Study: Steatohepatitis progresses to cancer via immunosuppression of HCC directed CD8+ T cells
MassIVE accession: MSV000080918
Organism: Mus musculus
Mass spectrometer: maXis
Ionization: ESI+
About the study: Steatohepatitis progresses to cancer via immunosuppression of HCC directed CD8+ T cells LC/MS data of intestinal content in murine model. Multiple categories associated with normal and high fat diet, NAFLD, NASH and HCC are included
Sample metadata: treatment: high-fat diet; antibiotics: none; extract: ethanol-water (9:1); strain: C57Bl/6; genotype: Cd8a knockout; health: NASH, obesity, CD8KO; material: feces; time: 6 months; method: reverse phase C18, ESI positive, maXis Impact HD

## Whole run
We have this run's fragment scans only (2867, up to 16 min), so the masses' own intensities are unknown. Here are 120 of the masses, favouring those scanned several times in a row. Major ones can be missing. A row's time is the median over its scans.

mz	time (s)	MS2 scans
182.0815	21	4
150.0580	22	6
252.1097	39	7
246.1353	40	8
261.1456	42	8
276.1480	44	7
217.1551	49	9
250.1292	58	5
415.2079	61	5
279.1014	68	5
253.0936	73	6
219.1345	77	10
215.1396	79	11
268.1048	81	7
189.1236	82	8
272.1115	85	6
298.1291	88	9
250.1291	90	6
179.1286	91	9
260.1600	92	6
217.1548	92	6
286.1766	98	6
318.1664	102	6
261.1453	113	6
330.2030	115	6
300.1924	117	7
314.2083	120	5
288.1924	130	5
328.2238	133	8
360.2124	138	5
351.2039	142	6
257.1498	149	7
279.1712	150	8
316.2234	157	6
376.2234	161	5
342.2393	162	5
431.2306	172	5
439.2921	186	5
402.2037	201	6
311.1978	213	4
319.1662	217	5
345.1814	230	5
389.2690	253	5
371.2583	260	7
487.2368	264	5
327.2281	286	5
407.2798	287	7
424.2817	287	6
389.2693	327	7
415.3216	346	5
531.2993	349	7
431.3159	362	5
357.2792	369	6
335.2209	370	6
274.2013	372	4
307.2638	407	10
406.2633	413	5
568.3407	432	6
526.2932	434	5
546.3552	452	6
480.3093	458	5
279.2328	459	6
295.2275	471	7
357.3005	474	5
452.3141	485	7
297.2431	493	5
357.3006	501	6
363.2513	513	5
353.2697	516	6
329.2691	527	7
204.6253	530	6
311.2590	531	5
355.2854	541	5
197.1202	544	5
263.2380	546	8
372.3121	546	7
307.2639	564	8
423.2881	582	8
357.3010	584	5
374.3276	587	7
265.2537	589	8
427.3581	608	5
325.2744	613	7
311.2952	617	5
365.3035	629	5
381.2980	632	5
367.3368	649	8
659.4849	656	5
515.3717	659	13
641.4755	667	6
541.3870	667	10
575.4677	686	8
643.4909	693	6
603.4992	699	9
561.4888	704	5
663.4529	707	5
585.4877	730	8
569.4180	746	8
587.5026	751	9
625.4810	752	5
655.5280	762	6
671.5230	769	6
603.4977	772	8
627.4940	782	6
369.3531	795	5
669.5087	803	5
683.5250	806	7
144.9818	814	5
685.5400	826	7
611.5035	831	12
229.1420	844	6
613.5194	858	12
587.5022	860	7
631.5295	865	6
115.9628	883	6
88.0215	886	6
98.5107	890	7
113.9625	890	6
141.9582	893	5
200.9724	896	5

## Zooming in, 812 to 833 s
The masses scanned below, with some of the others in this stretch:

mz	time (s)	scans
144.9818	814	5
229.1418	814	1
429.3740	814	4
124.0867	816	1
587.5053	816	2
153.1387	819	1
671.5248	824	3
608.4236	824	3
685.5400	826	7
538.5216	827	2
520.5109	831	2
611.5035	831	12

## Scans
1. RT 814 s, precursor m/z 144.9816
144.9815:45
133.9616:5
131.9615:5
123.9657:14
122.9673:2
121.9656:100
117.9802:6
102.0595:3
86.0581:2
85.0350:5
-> Reads as inorganic or metal-containing ion. Confidence 0.80.

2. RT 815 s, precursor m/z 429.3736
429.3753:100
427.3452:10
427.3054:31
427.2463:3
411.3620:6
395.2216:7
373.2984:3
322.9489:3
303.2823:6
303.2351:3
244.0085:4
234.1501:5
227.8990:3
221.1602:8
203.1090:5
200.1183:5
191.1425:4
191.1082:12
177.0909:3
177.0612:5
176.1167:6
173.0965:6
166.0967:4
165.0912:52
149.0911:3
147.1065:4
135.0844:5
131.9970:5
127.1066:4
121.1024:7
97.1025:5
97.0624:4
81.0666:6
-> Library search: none. No formula scored well. Mass differences fit H2O to 411.3620. Low-mass fragments fit 165.0912 C10H13O2+, 149.0911 C5H13N2O3+.

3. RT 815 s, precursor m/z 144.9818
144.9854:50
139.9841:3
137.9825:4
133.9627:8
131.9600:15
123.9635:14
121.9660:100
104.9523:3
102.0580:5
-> Reads as inorganic or metal-containing ion. Confidence 0.80.

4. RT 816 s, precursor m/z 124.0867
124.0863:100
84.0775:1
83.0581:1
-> Tentative composition C6H10N3+. This scan alone may not settle the call.

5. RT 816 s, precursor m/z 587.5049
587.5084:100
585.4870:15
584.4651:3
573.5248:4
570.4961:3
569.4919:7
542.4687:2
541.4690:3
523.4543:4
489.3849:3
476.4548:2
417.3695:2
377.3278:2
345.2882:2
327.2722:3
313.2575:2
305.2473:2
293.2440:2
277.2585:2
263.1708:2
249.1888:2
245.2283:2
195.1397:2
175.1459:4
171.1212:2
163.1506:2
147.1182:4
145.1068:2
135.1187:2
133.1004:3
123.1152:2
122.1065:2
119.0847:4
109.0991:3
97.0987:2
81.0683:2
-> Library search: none. No formula scored well. Mass differences fit H2O to 569.4919. Low-mass fragments fit 145.1068 C5H13N4O+, 133.1004 C10H13+, 119.0847 C9H11+.

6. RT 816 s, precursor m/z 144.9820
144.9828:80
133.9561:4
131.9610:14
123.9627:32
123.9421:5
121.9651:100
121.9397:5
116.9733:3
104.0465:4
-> Reads as inorganic or metal-containing ion. Confidence 0.80.

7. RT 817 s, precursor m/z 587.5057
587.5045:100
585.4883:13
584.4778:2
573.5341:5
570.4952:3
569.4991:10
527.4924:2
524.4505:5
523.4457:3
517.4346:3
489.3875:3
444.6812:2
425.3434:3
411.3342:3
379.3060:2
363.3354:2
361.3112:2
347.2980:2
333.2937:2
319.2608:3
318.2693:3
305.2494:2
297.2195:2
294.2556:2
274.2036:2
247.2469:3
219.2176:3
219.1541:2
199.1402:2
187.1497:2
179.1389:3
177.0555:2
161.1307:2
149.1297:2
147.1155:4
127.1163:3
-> Tentative composition C38H67O4+.

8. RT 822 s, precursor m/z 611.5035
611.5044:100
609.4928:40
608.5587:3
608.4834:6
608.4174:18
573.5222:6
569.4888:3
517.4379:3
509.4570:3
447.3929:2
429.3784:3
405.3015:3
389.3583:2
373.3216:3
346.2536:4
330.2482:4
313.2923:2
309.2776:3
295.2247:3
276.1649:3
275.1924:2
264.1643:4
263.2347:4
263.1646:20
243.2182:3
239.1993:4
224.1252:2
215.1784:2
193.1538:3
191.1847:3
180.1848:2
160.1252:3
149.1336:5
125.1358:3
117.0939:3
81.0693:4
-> Tentative composition C40H67O4+. This scan alone may not settle the call.

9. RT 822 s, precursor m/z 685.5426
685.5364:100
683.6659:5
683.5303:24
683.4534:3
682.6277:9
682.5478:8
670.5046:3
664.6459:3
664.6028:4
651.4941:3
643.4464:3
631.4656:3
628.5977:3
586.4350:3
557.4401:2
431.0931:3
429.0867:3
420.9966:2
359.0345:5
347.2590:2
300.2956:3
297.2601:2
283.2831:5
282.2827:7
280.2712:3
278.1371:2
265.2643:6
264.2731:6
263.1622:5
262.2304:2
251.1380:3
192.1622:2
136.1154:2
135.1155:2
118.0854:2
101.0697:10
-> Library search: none. No formula scored well. Low-mass fragments fit 135.1155 C10H15+, 118.0854 C5H12NO2+, 101.0697 C4H9N2O+.

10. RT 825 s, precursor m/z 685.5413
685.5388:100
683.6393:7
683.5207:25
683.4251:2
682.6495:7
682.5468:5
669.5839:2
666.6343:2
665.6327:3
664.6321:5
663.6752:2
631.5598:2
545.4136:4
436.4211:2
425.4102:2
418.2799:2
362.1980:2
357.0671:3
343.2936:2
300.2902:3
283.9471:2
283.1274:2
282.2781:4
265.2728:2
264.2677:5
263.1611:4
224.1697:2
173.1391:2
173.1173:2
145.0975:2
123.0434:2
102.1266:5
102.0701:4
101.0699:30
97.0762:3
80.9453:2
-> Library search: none. No formula scored well. Low-mass fragments fit 173.1173 C9H17O3+, 102.1266 C6H16N+, 101.0699 C4H9N2O+, 97.0762 C5H9N2+.

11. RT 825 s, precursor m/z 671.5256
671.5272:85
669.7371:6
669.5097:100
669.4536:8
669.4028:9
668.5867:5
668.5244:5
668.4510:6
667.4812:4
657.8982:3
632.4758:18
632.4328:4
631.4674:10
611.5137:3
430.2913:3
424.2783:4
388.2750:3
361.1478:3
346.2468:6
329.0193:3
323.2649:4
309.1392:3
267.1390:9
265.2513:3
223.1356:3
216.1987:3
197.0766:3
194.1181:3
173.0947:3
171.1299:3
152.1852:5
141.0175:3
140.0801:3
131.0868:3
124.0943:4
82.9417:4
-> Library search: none. Tentative formulas, best first: C42H71O6+ 0.16.

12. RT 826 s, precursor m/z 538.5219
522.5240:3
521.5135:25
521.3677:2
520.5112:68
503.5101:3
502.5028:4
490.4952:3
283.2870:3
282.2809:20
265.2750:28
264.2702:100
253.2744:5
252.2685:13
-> Composition C34H68NO3+; not identified further. This scan alone may not settle the call.

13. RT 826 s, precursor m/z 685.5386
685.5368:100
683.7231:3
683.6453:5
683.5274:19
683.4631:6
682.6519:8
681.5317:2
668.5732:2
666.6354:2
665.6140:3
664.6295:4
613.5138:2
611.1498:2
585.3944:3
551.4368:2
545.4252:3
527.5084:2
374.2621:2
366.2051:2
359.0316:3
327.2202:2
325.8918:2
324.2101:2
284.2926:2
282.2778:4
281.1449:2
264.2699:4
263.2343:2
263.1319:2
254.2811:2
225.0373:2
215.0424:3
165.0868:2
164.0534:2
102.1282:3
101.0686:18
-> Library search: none. No formula scored well. Low-mass fragments fit 102.1282 C6H16N+.

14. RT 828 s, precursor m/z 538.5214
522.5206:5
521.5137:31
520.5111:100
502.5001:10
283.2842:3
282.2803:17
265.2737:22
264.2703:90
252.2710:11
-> Composition C34H68NO3+; not identified further. This scan alone may not settle the call.

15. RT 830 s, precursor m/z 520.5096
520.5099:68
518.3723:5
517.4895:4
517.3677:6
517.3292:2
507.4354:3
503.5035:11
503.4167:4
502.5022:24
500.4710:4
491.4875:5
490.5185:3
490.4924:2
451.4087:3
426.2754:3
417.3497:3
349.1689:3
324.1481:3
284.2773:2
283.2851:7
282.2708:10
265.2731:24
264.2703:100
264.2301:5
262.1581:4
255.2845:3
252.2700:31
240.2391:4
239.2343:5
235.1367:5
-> Composition C34H66NO2+; not identified further. This scan alone may not settle the call.

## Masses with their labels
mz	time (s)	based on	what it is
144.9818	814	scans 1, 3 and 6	probably an inorganic or metal-containing ion
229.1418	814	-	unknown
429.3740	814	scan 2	unknown
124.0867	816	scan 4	tentatively C6H10N3+
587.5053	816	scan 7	tentatively C38H67O4+
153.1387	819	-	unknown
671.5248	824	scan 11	unknown
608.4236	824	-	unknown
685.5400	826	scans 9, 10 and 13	unknown
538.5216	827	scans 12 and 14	probably C34H68NO3+
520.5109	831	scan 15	probably C34H66NO2+
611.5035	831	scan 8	tentatively C40H67O4+